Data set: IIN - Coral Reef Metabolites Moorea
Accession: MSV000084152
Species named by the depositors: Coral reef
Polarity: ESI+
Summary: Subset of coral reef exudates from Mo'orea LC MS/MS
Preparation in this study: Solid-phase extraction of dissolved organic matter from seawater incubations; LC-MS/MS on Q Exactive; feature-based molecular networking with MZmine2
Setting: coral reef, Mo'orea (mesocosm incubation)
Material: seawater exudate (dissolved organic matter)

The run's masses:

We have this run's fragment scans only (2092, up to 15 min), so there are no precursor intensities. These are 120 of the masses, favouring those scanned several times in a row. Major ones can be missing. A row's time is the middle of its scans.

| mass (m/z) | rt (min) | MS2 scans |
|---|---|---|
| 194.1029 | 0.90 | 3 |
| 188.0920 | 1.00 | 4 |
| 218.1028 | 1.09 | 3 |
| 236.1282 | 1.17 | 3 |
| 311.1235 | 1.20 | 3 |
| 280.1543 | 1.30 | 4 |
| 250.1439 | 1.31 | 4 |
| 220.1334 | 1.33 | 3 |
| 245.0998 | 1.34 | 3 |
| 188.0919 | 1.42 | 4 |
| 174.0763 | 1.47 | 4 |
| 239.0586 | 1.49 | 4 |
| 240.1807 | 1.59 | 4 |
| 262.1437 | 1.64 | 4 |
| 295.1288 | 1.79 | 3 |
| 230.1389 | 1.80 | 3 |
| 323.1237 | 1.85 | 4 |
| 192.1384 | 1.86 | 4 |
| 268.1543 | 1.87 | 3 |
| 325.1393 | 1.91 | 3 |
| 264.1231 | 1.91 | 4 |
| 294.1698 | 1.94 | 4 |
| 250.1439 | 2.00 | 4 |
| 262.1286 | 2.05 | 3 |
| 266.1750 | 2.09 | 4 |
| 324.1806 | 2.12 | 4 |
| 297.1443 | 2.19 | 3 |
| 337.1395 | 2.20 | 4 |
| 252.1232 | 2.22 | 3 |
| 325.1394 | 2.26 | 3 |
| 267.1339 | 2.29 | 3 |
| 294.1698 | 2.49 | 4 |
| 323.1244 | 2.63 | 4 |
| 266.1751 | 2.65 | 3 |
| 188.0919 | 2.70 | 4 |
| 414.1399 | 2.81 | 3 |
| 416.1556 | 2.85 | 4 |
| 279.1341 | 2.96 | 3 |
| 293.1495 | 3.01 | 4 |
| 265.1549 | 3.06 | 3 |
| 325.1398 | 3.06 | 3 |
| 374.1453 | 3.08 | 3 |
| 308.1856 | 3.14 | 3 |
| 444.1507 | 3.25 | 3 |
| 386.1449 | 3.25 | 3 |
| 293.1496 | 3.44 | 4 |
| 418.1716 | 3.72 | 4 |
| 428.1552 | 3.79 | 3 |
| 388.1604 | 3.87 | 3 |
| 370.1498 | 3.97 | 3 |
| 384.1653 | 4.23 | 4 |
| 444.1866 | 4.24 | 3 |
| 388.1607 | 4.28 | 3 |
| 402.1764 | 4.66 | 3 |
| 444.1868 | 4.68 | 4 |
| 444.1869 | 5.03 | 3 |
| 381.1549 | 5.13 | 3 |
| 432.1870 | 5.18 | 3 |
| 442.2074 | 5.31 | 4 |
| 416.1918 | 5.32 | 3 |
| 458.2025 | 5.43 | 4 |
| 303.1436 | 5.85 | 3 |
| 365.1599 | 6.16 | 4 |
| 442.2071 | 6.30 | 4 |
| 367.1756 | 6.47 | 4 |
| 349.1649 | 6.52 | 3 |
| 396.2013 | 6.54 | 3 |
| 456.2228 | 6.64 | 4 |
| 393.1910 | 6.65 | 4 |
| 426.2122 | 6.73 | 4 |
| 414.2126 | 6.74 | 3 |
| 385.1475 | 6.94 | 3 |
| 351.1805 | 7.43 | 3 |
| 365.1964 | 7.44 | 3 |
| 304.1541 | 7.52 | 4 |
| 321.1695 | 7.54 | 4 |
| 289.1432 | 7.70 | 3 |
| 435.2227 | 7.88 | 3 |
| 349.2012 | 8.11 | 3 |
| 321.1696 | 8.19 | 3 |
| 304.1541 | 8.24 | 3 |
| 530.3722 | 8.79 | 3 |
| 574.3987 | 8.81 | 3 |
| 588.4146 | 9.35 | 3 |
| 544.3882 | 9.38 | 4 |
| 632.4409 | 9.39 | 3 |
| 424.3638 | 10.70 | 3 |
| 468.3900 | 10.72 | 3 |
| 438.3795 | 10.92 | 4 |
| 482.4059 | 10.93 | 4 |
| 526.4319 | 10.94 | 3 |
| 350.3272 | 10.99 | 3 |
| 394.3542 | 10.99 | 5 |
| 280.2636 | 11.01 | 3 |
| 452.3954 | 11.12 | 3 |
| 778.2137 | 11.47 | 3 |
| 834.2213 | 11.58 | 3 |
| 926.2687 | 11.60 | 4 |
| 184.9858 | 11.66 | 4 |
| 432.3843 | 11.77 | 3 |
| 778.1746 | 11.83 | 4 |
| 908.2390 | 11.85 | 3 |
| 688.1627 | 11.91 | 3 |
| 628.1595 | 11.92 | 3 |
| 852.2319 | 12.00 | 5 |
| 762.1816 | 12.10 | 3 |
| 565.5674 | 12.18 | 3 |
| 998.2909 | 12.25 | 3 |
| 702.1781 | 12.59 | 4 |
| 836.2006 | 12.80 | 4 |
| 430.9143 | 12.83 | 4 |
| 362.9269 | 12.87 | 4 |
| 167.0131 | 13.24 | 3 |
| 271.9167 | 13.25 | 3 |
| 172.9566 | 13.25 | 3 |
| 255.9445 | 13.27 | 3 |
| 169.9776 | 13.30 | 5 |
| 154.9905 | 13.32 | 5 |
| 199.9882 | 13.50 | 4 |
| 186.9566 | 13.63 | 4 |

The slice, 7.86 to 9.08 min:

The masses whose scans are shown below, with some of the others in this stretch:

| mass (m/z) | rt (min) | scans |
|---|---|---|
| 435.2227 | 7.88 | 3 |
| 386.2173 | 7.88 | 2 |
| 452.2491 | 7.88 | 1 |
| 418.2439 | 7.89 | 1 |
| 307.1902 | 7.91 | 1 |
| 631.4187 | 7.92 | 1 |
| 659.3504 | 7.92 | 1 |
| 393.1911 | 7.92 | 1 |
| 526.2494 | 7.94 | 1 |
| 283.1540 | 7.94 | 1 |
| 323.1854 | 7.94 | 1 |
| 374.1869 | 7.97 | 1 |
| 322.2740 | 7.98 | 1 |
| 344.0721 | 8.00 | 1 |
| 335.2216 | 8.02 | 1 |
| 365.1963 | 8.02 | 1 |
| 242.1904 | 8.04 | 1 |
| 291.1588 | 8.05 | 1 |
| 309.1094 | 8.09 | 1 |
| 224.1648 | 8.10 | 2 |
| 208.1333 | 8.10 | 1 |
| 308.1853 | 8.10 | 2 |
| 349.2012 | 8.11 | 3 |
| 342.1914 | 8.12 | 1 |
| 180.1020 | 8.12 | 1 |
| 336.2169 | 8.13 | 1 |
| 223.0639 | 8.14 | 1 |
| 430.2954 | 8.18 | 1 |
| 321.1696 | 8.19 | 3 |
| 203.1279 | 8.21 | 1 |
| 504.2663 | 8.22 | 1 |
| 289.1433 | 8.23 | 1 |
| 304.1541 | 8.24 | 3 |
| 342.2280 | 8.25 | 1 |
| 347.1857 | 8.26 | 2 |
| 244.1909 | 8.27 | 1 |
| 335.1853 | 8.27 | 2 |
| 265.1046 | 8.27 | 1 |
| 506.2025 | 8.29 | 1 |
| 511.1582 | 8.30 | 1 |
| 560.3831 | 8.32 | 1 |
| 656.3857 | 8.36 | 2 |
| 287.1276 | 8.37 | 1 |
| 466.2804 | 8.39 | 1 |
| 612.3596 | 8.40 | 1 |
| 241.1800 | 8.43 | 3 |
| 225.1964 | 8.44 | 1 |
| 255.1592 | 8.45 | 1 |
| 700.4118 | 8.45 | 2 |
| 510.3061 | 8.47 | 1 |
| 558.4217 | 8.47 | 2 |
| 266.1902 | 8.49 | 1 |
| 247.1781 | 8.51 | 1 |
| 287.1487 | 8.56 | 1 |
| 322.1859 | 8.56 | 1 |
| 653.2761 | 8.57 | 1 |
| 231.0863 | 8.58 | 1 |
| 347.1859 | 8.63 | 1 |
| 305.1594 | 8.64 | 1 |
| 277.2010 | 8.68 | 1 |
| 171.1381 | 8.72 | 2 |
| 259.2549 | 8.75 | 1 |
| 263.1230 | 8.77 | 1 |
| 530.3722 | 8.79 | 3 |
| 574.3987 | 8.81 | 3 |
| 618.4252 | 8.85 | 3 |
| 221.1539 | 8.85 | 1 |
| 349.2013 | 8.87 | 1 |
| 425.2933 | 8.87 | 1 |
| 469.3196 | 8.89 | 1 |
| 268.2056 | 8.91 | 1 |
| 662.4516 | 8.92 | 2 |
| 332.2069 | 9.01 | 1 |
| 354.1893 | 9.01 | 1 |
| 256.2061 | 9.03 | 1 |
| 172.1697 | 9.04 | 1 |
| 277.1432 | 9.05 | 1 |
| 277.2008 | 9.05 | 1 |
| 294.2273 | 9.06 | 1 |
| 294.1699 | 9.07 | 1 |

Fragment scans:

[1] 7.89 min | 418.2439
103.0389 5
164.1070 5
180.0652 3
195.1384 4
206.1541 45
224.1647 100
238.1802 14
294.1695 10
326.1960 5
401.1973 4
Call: Tentative composition C20H36NO8+.
Peak assignments:
- 326.1960: C17H28NO5+ loss of C3H8O3
- 238.1802: C14H24NO2+
- 224.1647: C13H22NO2+
- 206.1541: C13H20NO+
- 195.1384: C12H19O2+
- 164.1070: C10H14NO+
- 103.0389: C4H7O3+

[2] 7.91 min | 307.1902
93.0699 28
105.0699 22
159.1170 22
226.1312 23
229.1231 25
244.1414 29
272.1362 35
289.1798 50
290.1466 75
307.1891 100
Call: The ion is C18H27O4+. This ion alone may not settle the call.
Peak assignments:
- 307.1891: precursor
- 289.1798: C18H25O3+ loss of H2O
- 229.1231: C15H17O2+
- 159.1170: C12H15+
- 105.0699: C8H9+
- 93.0699: C7H9+

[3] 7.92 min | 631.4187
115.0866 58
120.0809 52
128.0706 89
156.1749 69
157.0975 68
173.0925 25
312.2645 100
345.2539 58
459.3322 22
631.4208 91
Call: C33H55N6O6+; most likely C33H54N6O6 as [M+H]+. No structure assigned.
Peak assignments:
- 631.4208: precursor
- 459.3322: C26H43N4O3+
- 345.2539: C21H33N2O2+
- 312.2645: C17H34N3O2+
- 173.0925: C7H13N2O3+
- 157.0975: C7H13N2O2+
- 156.1749: C10H22N+
- 128.0706: C6H10NO2+
- 120.0809: C8H10N+
- 115.0866: C5H11N2O+

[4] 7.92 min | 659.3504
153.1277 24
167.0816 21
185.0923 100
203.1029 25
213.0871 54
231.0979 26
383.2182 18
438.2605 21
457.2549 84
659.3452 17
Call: Small ions: 167.0816 C8H11N2O2+, 153.1277 C10H17O+.

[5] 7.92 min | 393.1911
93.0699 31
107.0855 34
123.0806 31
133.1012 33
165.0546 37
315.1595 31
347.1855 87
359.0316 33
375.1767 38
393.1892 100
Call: C21H29O7+; most likely C21H28O7 as [M+H]+. No structure assigned.
Peak assignments:
- 393.1892: precursor
- 347.1855: C20H27O5+ loss of CH2O2
- 315.1595: C19H23O4+ loss of C2H6O3
- 165.0546: C9H9O3+
- 133.1012: C10H13+
- 123.0806: C8H11O+
- 107.0855: C8H11+
- 93.0699: C7H9+

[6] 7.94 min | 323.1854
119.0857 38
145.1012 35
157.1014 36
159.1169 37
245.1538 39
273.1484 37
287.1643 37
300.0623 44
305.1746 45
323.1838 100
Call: C18H27O5+; most likely C18H26O5 as [M+H]+. No structure assigned.
Peak assignments:
- 323.1838: precursor
- 305.1746: C18H25O4+ loss of H2O
- 287.1643: C18H23O3+ loss of 2 H2O
- 273.1484: C17H21O3+
- 245.1538: C16H21O2+ loss of C2H6O3
- 159.1169: C12H15+
- 157.1014: C12H13+
- 145.1012: C11H13+
- 119.0857: C9H11+

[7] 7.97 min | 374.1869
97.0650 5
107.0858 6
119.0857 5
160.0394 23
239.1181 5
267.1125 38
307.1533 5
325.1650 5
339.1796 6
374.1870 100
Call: Small ions: 119.0857 C9H11+, 107.0858 C8H11+, 97.0650 C6H9O+. Tentative formulas, best first: C23H24N3O2+ 0.27.

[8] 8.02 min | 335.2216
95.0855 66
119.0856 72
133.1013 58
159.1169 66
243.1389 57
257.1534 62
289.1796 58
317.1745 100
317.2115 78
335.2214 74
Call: The ion is C20H31O4+.
Peak assignments:
- 335.2214: precursor
- 317.2115: C20H29O3+ loss of H2O
- 289.1796: C18H25O3+ loss of C2H6O
- 257.1534: C17H21O2+
- 159.1169: C12H15+
- 133.1013: C10H13+
- 119.0856: C9H11+
- 95.0855: C7H11+

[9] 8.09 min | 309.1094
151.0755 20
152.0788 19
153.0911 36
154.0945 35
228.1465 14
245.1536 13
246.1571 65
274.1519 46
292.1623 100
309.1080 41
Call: The ion is C17H18NaO4+. This ion alone may not settle the call. Much of the strong signal is not assigned to this ion.

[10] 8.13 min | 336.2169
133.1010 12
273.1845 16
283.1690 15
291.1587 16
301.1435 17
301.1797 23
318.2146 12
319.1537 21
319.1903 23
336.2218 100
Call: Neutral losses: NH3 to 319.1903, H2O + NH3 to 301.1797, C2H7N to 291.1587. Small ions: 133.1010 C10H13+.

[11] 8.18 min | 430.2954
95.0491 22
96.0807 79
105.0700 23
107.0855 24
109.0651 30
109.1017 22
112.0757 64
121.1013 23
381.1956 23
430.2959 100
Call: The ion is C26H40NO4+.
Peak assignments:
- 430.2959: precursor
- 121.1013: C9H13+
- 112.0757: C6H10NO+
- 109.1017: C8H13+
- 109.0651: C7H9O+
- 107.0855: C8H11+
- 105.0700: C8H9+
- 96.0807: C6H10N+
- 95.0491: C6H7O+

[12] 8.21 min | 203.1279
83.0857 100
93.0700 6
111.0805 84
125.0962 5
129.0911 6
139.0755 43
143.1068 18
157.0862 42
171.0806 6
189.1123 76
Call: C10H19O4+; most likely C10H18O4 as [M+H]+. No structure assigned. Likely class: Fatty Acyls.
Candidates for C10H18O4 [M+H]+, with the chance of each:
- 18% 8-ethoxy-8-oxooctanoic acid, CCOC(=O)CCCCCCC(=O)O
- 13% Dimethyl suberate, COC(=O)CCCCCCC(=O)OC
- 9% Sebacic acid, O=C(O)CCCCCCCCC(=O)O
- 8% COC(=O)CCCCCCCC(=O)O
- 52% something else
Peak assignments:
- 189.1123: C9H17O4+ loss of CH2
- 157.0862: C8H13O3+ loss of C2H6O
- 143.1068: C8H15O2+ loss of C2H4O2
- 139.0755: C8H11O2+
- 129.0911: C7H13O2+ loss of C3H6O2
- 125.0962: C8H13O+ loss of C2H6O3
- 111.0805: C7H11O+ loss of C3H8O3
- 93.0700: C7H9+
- 83.0857: C6H11+

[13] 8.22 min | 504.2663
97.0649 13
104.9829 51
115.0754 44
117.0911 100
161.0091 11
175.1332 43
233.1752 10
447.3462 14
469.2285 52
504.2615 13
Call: Tentative composition C21H46NO8S2+.
Peak assignments:
- 504.2615: precursor
- 469.2285: C21H41O7S2+ loss of H2O + NH3
- 233.1752: C12H25O4+
- 175.1332: C9H19O3+
- 117.0911: C6H13O2+
- 115.0754: C6H11O2+
- 97.0649: C6H9O+

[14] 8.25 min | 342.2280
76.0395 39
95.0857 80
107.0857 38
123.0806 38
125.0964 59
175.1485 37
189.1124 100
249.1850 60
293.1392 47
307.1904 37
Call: The ion is C18H32NO5+.
Peak assignments:
- 307.1904: C18H27O4+ loss of H2O + NH3
- 249.1850: C16H25O2+ loss of C2H7NO3
- 189.1124: C9H17O4+
- 175.1485: C13H19+
- 125.0964: C8H13O+
- 123.0806: C8H11O+
- 107.0857: C8H11+
- 95.0857: C7H11+
- 76.0395: C2H6NO2+

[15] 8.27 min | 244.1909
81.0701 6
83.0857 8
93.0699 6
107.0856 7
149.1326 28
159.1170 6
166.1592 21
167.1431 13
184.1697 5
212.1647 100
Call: C13H26NO3+; most likely C13H25NO3 as [M+H]+. No structure assigned. Likely class: Fatty Acyls.
Peak assignments:
- 212.1647: C12H22NO2+ loss of CH4O
- 184.1697: C11H22NO+ loss of C2H4O2
- 167.1431: C11H19O+ loss of C2H7NO2
- 166.1592: C11H20N+ loss of C2H6O3
- 159.1170: C12H15+
- 149.1326: C11H17+
- 107.0856: C8H11+
- 93.0699: C7H9+
- 83.0857: C6H11+
- 81.0701: C6H9+

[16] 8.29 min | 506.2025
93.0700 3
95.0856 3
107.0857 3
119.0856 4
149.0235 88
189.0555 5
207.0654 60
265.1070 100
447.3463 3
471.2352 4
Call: C25H32NO10+; most likely C25H28O10 as [M+NH4]+. No structure assigned. Likely class: Carboxylic acids and derivatives.
Candidates for C25H28O10 [M+NH4]+, with the chance of each:
- 6% CC(O)COC(=O)c1ccc(C(=O)OCC(C)OC(=O)c2ccc(C(=O)OCC(C)O)cc2)cc1
- 4% CC(O)COC(=O)c1ccccc1C(=O)OCC(C)OC(=O)c1ccccc1C(=O)OCC(C)O (in silico)
- 90% something else
Peak assignments:
- 265.1070: C14H17O5+
- 207.0654: C11H11O4+
- 189.0555: C11H9O3+
- 149.0235: C8H5O3+
- 119.0856: C9H11+

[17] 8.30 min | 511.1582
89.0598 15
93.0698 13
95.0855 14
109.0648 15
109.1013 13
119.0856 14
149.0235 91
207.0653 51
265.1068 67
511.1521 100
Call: Elutes with scan 16, and together they fit one molecule, C25H28O10, as [M+NH4]+ there and [M+Na]+ here. Without that clue: Tentative formulas, best first: C20H32O13P+ 0.51; C25H28NaO10+ 0.14; C27H27O10+ 0.13. The first would be C20H31O13P as [M+H]+. If C20H32O13P+: fragments: 265.1068 C14H17O5+, 207.0653 C11H11O4+, 149.0235 C8H5O3+, 119.0856 C9H11+, 109.1013 C8H13+, 109.0648 C7H9O+, 95.0855 C7H11+, 93.0698 C7H9+, 89.0598 C4H9O2+.

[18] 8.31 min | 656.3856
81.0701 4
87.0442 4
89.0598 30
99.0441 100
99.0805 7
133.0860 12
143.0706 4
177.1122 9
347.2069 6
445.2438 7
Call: C30H58NO14+; most likely C30H54O14 as [M+NH4]+. No structure assigned. Likely class: Carboxylic acids and derivatives.
Peak assignments:
- 347.2069: C17H31O7+
- 177.1122: C8H17O4+
- 143.0706: C7H11O3+
- 133.0860: C6H13O3+
- 99.0805: C6H11O+
- 99.0441: C5H7O2+
- 89.0598: C4H9O2+

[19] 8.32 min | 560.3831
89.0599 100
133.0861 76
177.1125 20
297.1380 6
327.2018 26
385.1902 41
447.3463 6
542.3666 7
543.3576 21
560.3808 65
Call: Neutral losses: NH3 to 543.3576. Small ions: 133.0861 C6H13O3+, 89.0599 C4H9O2+. Commonly read as 133.0861 (polyethylene glycol unit), 89.0599 (polyethylene glycol unit), though other structures fit.

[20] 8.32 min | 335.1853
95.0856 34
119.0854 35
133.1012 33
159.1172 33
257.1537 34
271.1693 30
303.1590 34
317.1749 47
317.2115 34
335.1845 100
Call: The ion is C19H27O5+.
Peak assignments:
- 335.1845: precursor
- 317.1749: C19H25O4+ loss of H2O
- 303.1590: C18H23O4+ loss of CH4O
- 271.1693: C18H23O2+ loss of CH2O2 + H2O
- 257.1537: C17H21O2+ loss of C2H6O3
- 159.1172: C12H15+
- 133.1012: C10H13+
- 119.0854: C9H11+
- 95.0856: C7H11+

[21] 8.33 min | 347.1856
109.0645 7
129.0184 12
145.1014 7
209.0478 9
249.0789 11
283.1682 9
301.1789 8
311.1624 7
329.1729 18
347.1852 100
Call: The ion is C20H27O5+.
Peak assignments:
- 347.1852: precursor
- 301.1789: C19H25O3+ loss of CH2O2
- 145.1014: C11H13+
- 129.0184: C5H5O4+
- 109.0645: C7H9O+

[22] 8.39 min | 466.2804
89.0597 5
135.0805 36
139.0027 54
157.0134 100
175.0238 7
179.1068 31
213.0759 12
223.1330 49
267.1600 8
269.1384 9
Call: Tentative formulas, best first: C25H40NO7+ 0.79. If C25H40NO7+: peaks explained: 269.1384 C14H21O5+, 267.1600 C15H23O4+, 223.1330 C13H19O3+, 213.0759 C10H13O5+, 179.1068 C11H15O2+, 175.0238 C6H7O6+, 157.0134 C6H5O5+, 135.0805 C9H11O+.

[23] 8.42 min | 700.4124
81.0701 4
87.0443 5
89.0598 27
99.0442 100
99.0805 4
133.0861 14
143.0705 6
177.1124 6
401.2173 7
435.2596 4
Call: C32H62NO15+; most likely C32H58O15 as [M+NH4]+. No structure assigned.
Peak assignments:
- 177.1124: C8H17O4+
- 143.0705: C7H11O3+
- 133.0861: C6H13O3+
- 99.0442: C5H7O2+
- 89.0598: C4H9O2+
- 87.0443: C4H7O2+

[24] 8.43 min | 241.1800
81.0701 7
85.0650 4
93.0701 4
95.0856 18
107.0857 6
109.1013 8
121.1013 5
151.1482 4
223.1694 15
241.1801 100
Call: C14H25O3+; most likely C14H24O3 as [M+H]+. No structure assigned.
Peak assignments:
- 241.1801: precursor
- 223.1694: C14H23O2+ loss of H2O
- 151.1482: C11H19+ loss of C3H6O3
- 121.1013: C9H13+
- 109.1013: C8H13+
- 107.0857: C8H11+
- 95.0856: C7H11+
- 93.0701: C7H9+
- 85.0650: C5H9O+
- 81.0701: C6H9+

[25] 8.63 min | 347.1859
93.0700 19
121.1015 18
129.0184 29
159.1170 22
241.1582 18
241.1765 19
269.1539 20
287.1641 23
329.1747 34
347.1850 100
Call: The ion is C20H27O5+.
Peak assignments:
- 347.1850: precursor
- 329.1747: C20H25O4+ loss of H2O
- 287.1641: C18H23O3+ loss of C2H4O2
- 269.1539: C18H21O2+ loss of C2H6O3
- 241.1582: C17H21O+
- 159.1170: C12H15+
- 129.0184: C5H5O4+
- 121.1015: C9H13+
- 93.0700: C7H9+

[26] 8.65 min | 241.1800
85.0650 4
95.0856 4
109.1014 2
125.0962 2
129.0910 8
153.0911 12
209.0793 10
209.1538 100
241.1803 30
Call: C14H25O3+; most likely C14H24O3 as [M+H]+. No structure assigned.
Peak assignments:
- 241.1803: precursor
- 209.1538: C13H21O2+ loss of CH4O
- 153.0911: C9H13O2+ loss of C5H12O
- 129.0910: C7H13O2+
- 95.0856: C7H11+
- 85.0650: C5H9O+

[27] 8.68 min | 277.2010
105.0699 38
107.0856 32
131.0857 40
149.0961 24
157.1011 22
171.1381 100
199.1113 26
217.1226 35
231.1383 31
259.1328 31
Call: C14H29O5+; most likely C14H28O5 as [M+H]+. No structure assigned. This scan alone may not settle the call.
Candidates for C14H28O5 [M+H]+, with the chance of each:
- 14% 2-[2-(2-hydroxyethoxy)ethoxy]ethyl octanoate, CCCCCCCC(=O)OCCOCCOCCO
- 86% something else
Peak assignments:
- 171.1381: C10H19O2+
- 149.0961: C10H13O+
- 131.0857: C10H11+
- 107.0856: C8H11+
- 105.0699: C8H9+

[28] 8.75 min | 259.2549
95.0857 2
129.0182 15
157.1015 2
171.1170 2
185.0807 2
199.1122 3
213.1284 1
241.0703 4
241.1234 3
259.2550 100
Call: No annotation.

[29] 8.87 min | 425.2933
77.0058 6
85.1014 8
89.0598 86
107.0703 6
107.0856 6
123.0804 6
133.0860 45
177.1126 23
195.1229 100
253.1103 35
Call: Small ions: 133.0860 C6H13O3+, 123.0804 C8H11O+, 107.0856 C8H11+, 107.0703 C4H11O3+, 89.0598 C4H9O2+, 85.1014 C6H13+. Commonly read as 133.0860 (polyethylene glycol unit), 89.0598 (polyethylene glycol unit), though other structures fit. Tentative formulas, best first: C21H45O6S+ 0.33.

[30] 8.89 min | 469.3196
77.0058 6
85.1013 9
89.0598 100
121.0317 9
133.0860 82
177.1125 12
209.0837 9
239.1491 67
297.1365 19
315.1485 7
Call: C23H49O7S+; most likely C23H48O7S as [M+H]+. No structure assigned.
Candidates for C23H48O7S [M+H]+, with the chance of each:
- 45% OCCOCCOCCOCCOCCOCCOCCCCCCCCCCCS
- 10% 2-[2-(2-heptadecoxyethoxy)ethoxy]ethyl hydrogen sulfate, CCCCCCCCCCCCCCCCCOCCOCCOCCOS(=O)(=O)O
- 4% CCCCCCCCCCC(S)C(O)COCCOCCOCCOCCOCCO
- 41% something else
Peak assignments:
- 315.1485: C12H27O7S+
- 297.1365: C12H25O6S+
- 239.1491: C10H23O6+
- 209.0837: C8H17O4S+
- 177.1125: C8H17O4+
- 133.0860: C6H13O3+
- 121.0317: C4H9O2S+
- 89.0598: C4H9O2+
- 85.1013: C6H13+
- 77.0058: C2H5OS+

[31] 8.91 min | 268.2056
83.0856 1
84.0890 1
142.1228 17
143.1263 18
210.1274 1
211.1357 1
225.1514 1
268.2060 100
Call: Small ions: 83.0856 C6H11+.

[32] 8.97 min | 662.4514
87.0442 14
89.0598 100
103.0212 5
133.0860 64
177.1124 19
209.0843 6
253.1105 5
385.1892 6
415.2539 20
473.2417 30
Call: Small ions: 133.0860 C6H13O3+, 89.0598 C4H9O2+, 87.0442 C4H7O2+. Commonly read as 133.0860 (polyethylene glycol unit), 89.0598 (polyethylene glycol unit), though other structures fit.

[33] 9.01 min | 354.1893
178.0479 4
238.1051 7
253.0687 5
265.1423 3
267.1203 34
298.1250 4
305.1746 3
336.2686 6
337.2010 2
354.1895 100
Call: C16H29NNaO6+; most likely C16H29NO6 as [M+Na]+. No structure assigned.
Peak assignments:
- 354.1895: precursor
- 267.1203: C12H20NaO5+ loss of C4H9NO
- 265.1423: C13H22NaO4+ loss of C3H7NO2
- 253.0687: C10H14NaO6+
- 238.1051: C10H17NNaO4+
- 178.0479: C7H9NNaO3+

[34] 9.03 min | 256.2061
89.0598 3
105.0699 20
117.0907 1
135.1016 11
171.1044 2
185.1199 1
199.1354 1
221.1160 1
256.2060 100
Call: Tentative composition C18H26N+.
Peak assignments:
- 256.2060: precursor
- 105.0699: C8H9+

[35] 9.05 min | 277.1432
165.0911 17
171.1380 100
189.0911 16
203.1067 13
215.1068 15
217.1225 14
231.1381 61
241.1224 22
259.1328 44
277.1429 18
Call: The ion is C16H21O4+.
Peak assignments:
- 277.1429: precursor
- 259.1328: C16H19O3+ loss of H2O
- 241.1224: C16H17O2+ loss of 2 H2O
- 231.1381: C15H19O2+ loss of CH2O2
- 217.1225: C14H17O2+ loss of C2H4O2
- 215.1068: C14H15O2+ loss of C2H6O2
- 203.1067: C13H15O2+ loss of C3H6O2
- 189.0911: C12H13O2+ loss of C4H8O2
- 165.0911: C10H13O2+

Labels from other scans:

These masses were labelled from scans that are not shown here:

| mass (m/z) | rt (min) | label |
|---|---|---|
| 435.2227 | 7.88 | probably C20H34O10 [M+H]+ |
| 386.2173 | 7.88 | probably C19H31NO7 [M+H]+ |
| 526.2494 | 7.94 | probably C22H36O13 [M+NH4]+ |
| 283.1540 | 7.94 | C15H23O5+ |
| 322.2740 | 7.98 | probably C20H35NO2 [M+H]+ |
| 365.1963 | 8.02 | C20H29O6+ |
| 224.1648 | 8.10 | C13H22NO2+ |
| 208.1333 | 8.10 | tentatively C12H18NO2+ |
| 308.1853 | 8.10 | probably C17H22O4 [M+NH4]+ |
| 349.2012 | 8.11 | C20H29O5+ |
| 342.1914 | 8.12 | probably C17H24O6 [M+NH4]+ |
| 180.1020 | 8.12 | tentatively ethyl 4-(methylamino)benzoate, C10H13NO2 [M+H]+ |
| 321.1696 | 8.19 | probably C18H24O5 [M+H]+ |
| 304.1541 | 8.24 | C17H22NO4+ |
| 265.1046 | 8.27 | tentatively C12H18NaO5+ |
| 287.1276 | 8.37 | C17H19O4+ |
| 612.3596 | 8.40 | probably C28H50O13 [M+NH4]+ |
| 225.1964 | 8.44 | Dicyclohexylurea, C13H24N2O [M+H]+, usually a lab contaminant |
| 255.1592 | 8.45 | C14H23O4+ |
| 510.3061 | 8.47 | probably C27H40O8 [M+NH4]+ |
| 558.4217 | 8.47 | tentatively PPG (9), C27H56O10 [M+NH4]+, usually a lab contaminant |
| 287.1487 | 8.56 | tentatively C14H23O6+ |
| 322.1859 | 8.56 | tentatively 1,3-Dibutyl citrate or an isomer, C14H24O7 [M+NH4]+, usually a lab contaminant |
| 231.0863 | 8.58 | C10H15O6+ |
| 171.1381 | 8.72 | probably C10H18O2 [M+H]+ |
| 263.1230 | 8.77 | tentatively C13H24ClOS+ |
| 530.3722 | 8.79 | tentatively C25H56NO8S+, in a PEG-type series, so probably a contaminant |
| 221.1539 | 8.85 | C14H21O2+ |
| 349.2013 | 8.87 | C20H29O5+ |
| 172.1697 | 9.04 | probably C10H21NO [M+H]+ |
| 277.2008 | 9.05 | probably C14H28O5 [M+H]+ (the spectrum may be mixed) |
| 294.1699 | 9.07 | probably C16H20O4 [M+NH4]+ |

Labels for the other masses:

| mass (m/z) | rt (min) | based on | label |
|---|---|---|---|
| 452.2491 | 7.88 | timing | probably [M+NH4]+ of the molecule that gives 435.2227 (C20H34O10) |
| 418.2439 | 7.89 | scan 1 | tentatively C20H36NO8+ |
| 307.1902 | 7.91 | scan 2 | probably C18H27O4+ |
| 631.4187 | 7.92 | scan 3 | probably C33H54N6O6 [M+H]+ |
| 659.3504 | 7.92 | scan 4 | unknown |
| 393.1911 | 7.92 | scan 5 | probably C21H28O7 [M+H]+ |
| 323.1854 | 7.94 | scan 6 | probably C18H26O5 [M+H]+ |
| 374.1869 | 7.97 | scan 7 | unknown |
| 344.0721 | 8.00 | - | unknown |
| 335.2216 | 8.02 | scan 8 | C20H31O4+ |
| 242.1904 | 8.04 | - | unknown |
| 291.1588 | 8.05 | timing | probably [M+H]+ of the molecule that gives 308.1853 (C17H22O4) |
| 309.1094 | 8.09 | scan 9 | probably C17H18NaO4+ (the spectrum may be mixed) |
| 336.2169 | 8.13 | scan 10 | unknown |
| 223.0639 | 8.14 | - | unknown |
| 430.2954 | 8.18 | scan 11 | C26H40NO4+ |
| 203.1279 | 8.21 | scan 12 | probably C10H18O4 [M+H]+ |
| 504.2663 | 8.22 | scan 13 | tentatively C21H46NO8S2+ |
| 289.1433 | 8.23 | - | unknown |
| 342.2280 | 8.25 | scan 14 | C18H32NO5+ |
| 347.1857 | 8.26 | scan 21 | C20H27O5+ |
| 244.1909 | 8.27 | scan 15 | probably C13H25NO3 [M+H]+ |
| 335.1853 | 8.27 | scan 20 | C19H27O5+ |
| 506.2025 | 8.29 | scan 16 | probably C25H28O10 [M+NH4]+ |
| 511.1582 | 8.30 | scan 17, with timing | probably [M+Na]+ of the molecule that gives 506.2025 (C25H28O10) |
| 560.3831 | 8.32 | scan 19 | unknown |
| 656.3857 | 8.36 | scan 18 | probably C30H54O14 [M+NH4]+ |
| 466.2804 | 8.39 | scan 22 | unknown |
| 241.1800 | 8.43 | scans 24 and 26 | probably C14H24O3 [M+H]+ |
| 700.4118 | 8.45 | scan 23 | probably C32H58O15 [M+NH4]+ |
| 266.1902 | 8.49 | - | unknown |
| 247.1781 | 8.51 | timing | probably [M+Na]+ of the molecule that gives 225.1964 (Dicyclohexylurea), usually a lab contaminant |
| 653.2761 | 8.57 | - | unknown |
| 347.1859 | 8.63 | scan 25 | C20H27O5+ |
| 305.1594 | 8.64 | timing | probably [M+H]+ of the molecule that gives 322.1859 (tentatively 1,3-Dibutyl citrate or an isomer), usually a lab contaminant |
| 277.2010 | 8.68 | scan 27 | probably C14H28O5 [M+H]+ |
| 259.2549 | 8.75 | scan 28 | unknown |
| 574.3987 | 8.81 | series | probably an ethoxylated polymer, one of a series 44.026 Da apart in neutral mass |
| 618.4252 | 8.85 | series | probably an ethoxylated polymer, one of a series 44.026 Da apart in neutral mass |
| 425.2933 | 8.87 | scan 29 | unknown |
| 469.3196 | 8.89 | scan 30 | probably C23H48O7S [M+H]+ |
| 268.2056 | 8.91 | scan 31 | unknown |
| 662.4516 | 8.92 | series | probably an ethoxylated polymer, one of a series 44.026 Da apart in neutral mass |
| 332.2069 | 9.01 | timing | probably [M+H]+ of the molecule that gives 354.1893 (C16H29NO6) |
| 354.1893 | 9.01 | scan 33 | probably C16H29NO6 [M+Na]+ |
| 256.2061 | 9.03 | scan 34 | tentatively C18H26N+ |
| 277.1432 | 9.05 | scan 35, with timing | probably [M+H]+ of the molecule that gives 294.1699 (C16H20O4) |
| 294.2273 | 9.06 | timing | probably [M+NH4]+ of the molecule that gives 277.2008 (C14H28O5) |

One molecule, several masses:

- At 7.88 min, 2 masses probably come from one molecule, C20H34O10: 435.2227 [M+H]+ and 452.2491 [M+NH4]+.
- At 8.10 min, 2 masses probably come from one molecule, C17H22O4: 308.1853 [M+NH4]+ and 291.1588 [M+H]+.
- At 8.29 min, 2 masses probably come from one molecule, C25H28O10: 506.2025 [M+NH4]+ and 511.1582 [M+Na]+.
- At 8.44 min, 2 masses probably come from one molecule, Dicyclohexylurea (C13H24N2O), usually a lab contaminant: 225.1964 [M+H]+ and 247.1781 [M+Na]+.
- At 8.56 min, 2 masses probably come from one molecule, tentatively 1,3-Dibutyl citrate or an isomer (C14H24O7), usually a lab contaminant: 322.1859 [M+NH4]+ and 305.1594 [M+H]+.
- At 9.01 min, 2 masses probably come from one molecule, C16H29NO6: 354.1893 [M+Na]+ and 332.2069 [M+H]+.
- At 9.05 min, 2 masses probably come from one molecule, C14H28O5: 277.2008 [M+H]+ and 294.2273 [M+NH4]+.
- At 9.07 min, 2 masses probably come from one molecule, C16H20O4: 294.1699 [M+NH4]+ and 277.1432 [M+H]+.